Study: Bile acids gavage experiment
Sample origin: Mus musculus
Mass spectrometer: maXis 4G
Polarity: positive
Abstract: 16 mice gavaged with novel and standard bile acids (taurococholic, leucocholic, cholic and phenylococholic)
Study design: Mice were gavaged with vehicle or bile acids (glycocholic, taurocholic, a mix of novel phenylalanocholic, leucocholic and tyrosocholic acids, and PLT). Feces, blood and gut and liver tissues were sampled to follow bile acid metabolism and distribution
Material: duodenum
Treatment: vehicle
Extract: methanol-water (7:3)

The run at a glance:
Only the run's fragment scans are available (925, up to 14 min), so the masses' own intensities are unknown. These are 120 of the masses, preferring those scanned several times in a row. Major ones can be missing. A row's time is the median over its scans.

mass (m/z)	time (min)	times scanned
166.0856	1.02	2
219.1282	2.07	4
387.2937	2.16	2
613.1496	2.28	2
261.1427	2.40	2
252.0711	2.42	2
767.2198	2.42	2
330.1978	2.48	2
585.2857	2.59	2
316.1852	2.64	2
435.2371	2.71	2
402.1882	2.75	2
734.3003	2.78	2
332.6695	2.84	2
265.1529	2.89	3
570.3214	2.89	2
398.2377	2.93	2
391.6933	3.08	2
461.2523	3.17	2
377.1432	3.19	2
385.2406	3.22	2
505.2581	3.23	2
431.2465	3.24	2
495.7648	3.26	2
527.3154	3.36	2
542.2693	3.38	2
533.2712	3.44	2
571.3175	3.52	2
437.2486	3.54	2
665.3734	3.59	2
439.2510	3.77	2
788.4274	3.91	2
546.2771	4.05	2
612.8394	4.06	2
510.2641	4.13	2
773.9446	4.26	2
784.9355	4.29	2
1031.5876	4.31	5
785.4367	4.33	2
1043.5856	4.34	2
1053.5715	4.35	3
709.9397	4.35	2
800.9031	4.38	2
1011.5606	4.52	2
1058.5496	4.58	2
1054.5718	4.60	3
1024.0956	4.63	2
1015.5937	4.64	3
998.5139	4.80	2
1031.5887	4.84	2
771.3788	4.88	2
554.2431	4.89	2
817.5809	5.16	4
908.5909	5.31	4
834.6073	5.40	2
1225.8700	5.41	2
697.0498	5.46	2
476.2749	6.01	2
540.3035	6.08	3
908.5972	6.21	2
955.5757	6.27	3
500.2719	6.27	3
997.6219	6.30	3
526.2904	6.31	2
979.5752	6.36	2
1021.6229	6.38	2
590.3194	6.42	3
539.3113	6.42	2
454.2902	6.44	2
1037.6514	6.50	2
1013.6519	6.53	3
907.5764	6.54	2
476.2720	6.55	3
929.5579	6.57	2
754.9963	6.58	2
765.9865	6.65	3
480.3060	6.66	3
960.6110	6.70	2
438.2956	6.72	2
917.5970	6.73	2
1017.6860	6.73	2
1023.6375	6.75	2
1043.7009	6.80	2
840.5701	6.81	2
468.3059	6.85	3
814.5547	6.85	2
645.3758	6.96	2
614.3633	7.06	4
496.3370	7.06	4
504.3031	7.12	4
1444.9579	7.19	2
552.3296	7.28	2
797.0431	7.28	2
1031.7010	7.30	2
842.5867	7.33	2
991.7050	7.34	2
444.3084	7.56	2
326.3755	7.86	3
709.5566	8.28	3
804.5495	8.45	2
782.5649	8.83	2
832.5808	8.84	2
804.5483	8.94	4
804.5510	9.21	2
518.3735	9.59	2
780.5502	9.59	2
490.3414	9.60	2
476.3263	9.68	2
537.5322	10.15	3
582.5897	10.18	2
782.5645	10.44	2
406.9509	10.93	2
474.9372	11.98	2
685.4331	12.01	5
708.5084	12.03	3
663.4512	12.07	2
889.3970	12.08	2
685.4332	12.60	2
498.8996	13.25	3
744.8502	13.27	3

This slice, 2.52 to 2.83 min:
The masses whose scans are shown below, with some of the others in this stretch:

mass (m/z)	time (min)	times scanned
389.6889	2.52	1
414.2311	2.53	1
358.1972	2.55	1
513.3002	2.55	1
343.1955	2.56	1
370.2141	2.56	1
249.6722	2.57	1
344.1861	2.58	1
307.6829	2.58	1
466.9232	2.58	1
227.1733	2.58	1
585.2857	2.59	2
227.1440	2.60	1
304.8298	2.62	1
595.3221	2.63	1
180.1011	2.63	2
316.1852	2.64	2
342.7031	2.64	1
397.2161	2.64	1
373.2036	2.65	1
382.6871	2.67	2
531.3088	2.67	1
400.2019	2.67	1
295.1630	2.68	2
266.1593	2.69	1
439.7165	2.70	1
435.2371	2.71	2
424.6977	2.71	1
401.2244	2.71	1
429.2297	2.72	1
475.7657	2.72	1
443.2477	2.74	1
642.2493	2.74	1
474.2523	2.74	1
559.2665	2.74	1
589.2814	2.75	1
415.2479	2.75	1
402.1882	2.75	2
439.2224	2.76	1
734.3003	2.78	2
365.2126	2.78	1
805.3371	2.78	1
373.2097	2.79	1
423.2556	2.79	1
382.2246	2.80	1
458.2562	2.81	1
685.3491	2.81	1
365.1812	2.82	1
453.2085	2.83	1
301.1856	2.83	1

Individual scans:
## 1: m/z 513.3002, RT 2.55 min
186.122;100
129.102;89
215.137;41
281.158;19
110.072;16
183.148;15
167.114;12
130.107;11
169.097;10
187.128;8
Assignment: Ion C23H41N6O7+, likely [M+H]+ of C23H40N6O7; structure open. Estimated probability 0.75.
Assigned peaks: 110.072 C5H8N3+ | 129.102 C6H13N2O+ | 167.114 C4H15N4O3+ | 169.097 C8H13N2O2+
Possible structures for C23H40N6O7 [M+H]+ (probability): 0.13 CC(=O)NC(C)C(=O)NCC(=O)NC(CCCCN)C(=O)N1CCCC1C(=O)NC(C(=O)O)C(C)C (in silico) | 0.87 none of these

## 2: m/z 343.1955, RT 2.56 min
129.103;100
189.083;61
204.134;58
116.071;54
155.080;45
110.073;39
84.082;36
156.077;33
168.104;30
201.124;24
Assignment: Fragments with one fitting formula: 129.103 C6H13N2O+, 116.071 C5H10NO2+.

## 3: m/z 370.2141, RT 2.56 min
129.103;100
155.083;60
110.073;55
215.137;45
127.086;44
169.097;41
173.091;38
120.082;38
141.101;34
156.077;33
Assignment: Fragments with one fitting formula: 129.103 C6H13N2O+, 120.082 C8H10N+. Commonly read as 120.082 (phenylalanine immonium), though other structures fit.

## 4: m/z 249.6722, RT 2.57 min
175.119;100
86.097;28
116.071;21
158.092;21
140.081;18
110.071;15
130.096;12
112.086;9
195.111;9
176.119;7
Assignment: Unassigned.

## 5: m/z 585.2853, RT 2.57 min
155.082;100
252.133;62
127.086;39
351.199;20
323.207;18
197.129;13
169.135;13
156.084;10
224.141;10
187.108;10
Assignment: Ion C25H41N6O10+, likely [M+H]+ of C25H40N6O10; structure open. Estimated probability 0.71.
Assigned peaks: 127.086 C6H11N2O+ | 155.082 C7H11N2O2+ | 187.108 C8H15N2O3+ | 197.129 C10H17N2O2+ | 252.133 C12H18N3O3+ | 351.199 C12H27N6O6+
Possible structures for C25H40N6O10 [M+H]+ (probability): 0.18 CC(C)C(NC(=O)C1CCCN1C(=O)C1CCCN1C(=O)CN)C(=O)NC(CO)C(=O)NC(CCC(=O)O)C(=O)O (in silico) | 0.82 none of these

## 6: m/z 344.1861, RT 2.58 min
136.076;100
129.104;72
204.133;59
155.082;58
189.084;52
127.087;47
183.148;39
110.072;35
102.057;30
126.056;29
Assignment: Fragments with one fitting formula: 136.076 C8H10NO+, 127.087 C6H11N2O+. Commonly read as 136.076 (tyrosine immonium), though other structures fit.

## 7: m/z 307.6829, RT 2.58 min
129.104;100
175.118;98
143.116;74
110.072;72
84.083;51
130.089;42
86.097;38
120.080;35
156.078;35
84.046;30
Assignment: Fragments with one fitting formula: 86.097 C5H12N+. Commonly read as 86.097 (leucine or isoleucine immonium), though other structures fit.

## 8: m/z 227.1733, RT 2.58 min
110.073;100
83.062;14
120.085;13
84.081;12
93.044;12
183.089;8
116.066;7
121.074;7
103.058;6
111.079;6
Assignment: Formula candidates: C12H23N2O2+ 0.14.

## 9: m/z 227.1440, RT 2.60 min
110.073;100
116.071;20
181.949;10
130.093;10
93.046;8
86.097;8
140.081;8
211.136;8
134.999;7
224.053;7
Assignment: Not annotated.

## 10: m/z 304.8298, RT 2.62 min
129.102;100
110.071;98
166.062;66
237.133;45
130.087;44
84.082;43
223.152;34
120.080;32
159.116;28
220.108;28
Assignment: Fragments with one fitting formula: 84.082 C5H10N+. Commonly read as 84.082 (lysine or pipecolate immonium), though other structures fit.

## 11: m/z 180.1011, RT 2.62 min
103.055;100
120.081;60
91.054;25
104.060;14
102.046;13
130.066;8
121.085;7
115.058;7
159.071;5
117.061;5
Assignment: Ion C10H14NO2+, likely [M+H]+ of C10H13NO2; structure open. Estimated probability 0.98.
Assigned peaks: 91.054 C7H7+ (C3H7NO2 lost) | 102.046 C8H6+• | 103.055 C8H7+ (C2H7NO2 lost) | 120.081 C8H10N+ (C2H4O2 lost)
Possible structures for C10H13NO2 [M+H]+ (probability): 0.22 Methyl l-phenylalaninate, COC(=O)C(N)Cc1ccccc1 | 0.03 N-(2-hydroxy-2-phenylethyl)acetamide, CC(=O)NCC(O)c1ccccc1 | 0.75 none of these

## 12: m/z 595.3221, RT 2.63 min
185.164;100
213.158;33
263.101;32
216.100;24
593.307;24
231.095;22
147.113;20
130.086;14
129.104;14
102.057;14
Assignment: Fragments with one fitting formula: 147.113 C6H15N2O2+.

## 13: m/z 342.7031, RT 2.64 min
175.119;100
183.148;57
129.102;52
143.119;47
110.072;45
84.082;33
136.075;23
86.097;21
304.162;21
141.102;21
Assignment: Fragments with one fitting formula: 129.102 C6H13N2O+, 86.097 C5H12N+. Commonly read as 86.097 (leucine or isoleucine immonium), though other structures fit.

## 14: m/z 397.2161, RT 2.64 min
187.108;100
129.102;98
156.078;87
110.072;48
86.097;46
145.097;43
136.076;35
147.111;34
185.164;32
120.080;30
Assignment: Fragments with one fitting formula: 145.097 C6H13N2O2+, 136.076 C8H10NO+, 129.102 C6H13N2O+, 120.080 C8H10N+, 86.097 C5H12N+. Commonly read as 136.076 (tyrosine immonium), 120.080 (phenylalanine immonium), 86.097 (leucine or isoleucine immonium), though other structures fit.

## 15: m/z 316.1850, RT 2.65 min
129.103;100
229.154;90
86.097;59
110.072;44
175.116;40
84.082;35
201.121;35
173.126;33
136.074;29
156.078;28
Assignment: Ion formula probably C14H26N3O5+. A better scan would help confirm this.

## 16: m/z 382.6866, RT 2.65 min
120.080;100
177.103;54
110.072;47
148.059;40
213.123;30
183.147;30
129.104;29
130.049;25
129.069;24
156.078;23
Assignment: Fragments with one fitting formula: 120.080 C8H10N+. Commonly read as 120.080 (phenylalanine immonium), though other structures fit.

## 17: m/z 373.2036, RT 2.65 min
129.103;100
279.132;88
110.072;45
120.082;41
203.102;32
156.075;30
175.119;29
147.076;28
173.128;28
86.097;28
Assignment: Fragments with one fitting formula: 147.076 C5H11N2O3+, 86.097 C5H12N+. Commonly read as 86.097 (leucine or isoleucine immonium), though other structures fit.

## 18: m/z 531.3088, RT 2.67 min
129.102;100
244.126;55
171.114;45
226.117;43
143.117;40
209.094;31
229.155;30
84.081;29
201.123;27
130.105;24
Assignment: Fragments with one fitting formula: 129.102 C6H13N2O+, 84.081 C5H10N+. Commonly read as 84.081 (lysine or pipecolate immonium), though other structures fit.

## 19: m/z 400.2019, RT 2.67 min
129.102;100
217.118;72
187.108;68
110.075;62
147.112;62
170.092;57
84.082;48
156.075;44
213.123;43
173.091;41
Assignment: Fragments with one fitting formula: 170.092 C7H12N3O2+.

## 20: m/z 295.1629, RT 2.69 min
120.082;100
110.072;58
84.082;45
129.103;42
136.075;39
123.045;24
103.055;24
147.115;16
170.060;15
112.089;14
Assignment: Ion C15H23N2O4+, likely [M+H]+ of C15H22N2O4; structure open. A better scan would help confirm this. Estimated probability 0.76.
Assigned peaks: 103.055 C8H7+ | 120.082 C8H10N+ | 123.045 C7H7O2+ | 129.103 C6H13N2O+ | 136.075 C8H10NO+

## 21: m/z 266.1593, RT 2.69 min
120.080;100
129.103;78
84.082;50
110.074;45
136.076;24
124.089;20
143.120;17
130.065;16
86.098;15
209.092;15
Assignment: Losses from the precursor: C6H12O6 to 86.098. Fragments with one fitting formula: 136.076 C8H10NO+, 129.103 C6H13N2O+. Commonly read as 136.076 (tyrosine immonium), though other structures fit.

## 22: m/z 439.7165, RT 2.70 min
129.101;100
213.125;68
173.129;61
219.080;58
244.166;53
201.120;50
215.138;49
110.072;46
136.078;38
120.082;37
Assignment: Unassigned.

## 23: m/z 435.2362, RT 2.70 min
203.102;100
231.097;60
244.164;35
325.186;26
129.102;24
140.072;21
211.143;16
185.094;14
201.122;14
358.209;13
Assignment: Probably not a sample metabolite as such: magnesium adduct ion, MgC15H38N3O8Na+. Estimated probability 0.59.

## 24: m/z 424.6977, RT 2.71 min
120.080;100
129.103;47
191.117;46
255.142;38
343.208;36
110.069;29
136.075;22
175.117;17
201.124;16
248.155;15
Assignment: Not annotated.

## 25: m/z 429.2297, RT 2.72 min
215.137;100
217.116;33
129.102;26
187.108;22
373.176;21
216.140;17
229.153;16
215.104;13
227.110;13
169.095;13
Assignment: Ion formula probably C19H33N4O7+. A better scan would help confirm this.

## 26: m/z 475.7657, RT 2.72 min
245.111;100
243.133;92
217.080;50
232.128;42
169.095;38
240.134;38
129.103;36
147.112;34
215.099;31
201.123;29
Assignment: Fragments with one fitting formula: 129.103 C6H13N2O+.

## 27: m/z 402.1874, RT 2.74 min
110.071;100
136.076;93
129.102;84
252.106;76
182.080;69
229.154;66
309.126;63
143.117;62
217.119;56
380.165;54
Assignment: Fragments with one fitting formula: 136.076 C8H10NO+, 110.071 C5H8N3+. Commonly read as 136.076 (tyrosine immonium), 110.071 (histidine immonium), though other structures fit.

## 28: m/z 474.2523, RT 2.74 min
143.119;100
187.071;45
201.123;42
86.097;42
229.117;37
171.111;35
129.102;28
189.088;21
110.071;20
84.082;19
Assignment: Fragments with one fitting formula: 129.102 C6H13N2O+, 110.071 C5H8N3+. Commonly read as 110.071 (histidine immonium), though other structures fit.

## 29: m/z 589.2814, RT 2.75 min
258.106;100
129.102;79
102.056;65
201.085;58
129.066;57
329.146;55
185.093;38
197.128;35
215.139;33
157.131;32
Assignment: Ion C24H41N6O11+, likely [M+H]+ of C24H40N6O11; structure open. A better scan would help confirm this. Estimated probability 0.84.
Assigned peaks: 102.056 C4H8NO2+ | 129.066 C5H9N2O2+ | 129.102 C6H13N2O+ | 197.128 C10H17N2O2+ | 215.139 C10H19N2O3+ | 329.146 C13H21N4O6+

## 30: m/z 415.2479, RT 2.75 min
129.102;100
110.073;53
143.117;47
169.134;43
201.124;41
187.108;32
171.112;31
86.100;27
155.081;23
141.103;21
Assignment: Fragments with one fitting formula: 169.134 C9H17N2O+, 141.103 C7H13N2O+.

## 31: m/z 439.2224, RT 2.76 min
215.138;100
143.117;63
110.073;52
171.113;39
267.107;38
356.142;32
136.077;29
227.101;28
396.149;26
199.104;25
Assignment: Fragments with one fitting formula: 136.077 C8H10NO+. Commonly read as 136.077 (tyrosine immonium), though other structures fit.

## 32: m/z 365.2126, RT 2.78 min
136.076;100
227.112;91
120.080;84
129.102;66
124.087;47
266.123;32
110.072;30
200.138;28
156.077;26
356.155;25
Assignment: Fragments with one fitting formula: 136.076 C8H10NO+, 124.087 C6H10N3+, 120.080 C8H10N+. Commonly read as 136.076 (tyrosine immonium), 120.080 (phenylalanine immonium), though other structures fit.

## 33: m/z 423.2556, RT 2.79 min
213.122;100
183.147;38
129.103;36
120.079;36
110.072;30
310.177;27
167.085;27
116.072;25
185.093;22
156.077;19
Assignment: Ion C21H35N4O5+, likely [M+H]+ of C21H34N4O5; structure open. Estimated probability 0.90. Class: Polypeptides. A better scan would help confirm this.
Assigned peaks: 110.072 C5H8N3+ | 129.103 C6H13N2O+ | 156.077 C6H10N3O2+ | 167.085 C13H11+ | 185.093 C8H13N2O3+ | 310.177 C15H24N3O4+
Possible structures for C21H34N4O5 [M+H]+ (probability): 0.08 CC(C)CC(N)C(=O)N1CCCC1C(=O)N1CCCC1C(=O)N1CCCC1C(=O)O (in silico) | 0.07 CCC(C)C(N)C(=O)N1CCCC1C(=O)N1CCCC1C(=O)N1CCCC1C(=O)O (in silico) | 0.85 none of these

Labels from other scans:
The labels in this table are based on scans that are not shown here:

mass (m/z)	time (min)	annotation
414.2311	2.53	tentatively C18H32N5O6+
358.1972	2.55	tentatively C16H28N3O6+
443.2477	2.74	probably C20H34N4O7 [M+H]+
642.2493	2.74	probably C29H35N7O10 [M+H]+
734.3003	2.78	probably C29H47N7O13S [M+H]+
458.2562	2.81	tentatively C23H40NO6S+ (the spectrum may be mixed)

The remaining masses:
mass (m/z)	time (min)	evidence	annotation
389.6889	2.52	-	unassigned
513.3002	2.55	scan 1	probably C23H40N6O7 [M+H]+
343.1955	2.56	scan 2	unassigned
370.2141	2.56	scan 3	unassigned
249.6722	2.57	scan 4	unassigned
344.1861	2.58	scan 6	unassigned
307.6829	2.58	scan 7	unassigned
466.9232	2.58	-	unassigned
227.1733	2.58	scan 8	unassigned
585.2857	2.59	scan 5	probably C25H40N6O10 [M+H]+
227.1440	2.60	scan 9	unassigned
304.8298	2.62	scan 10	unassigned
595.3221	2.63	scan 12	unassigned
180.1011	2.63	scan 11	probably C10H13NO2 [M+H]+
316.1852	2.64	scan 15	tentatively C14H26N3O5+
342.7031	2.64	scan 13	unassigned
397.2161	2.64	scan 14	unassigned
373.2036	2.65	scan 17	unassigned
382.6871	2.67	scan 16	unassigned
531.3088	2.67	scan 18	unassigned
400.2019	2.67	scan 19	unassigned
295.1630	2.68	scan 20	probably C15H22N2O4 [M+H]+
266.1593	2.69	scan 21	unassigned
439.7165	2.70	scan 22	unassigned
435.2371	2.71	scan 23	probably a magnesium adduct ion
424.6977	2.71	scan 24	unassigned
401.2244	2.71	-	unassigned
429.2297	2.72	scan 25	tentatively C19H33N4O7+
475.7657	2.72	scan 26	unassigned
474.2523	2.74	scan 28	unassigned
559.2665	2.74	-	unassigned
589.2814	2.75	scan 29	probably C24H40N6O11 [M+H]+
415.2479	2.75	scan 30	unassigned
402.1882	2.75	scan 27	unassigned
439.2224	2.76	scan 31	unassigned
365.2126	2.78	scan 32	unassigned
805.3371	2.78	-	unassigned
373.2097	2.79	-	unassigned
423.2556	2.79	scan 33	probably C21H34N4O5 [M+H]+
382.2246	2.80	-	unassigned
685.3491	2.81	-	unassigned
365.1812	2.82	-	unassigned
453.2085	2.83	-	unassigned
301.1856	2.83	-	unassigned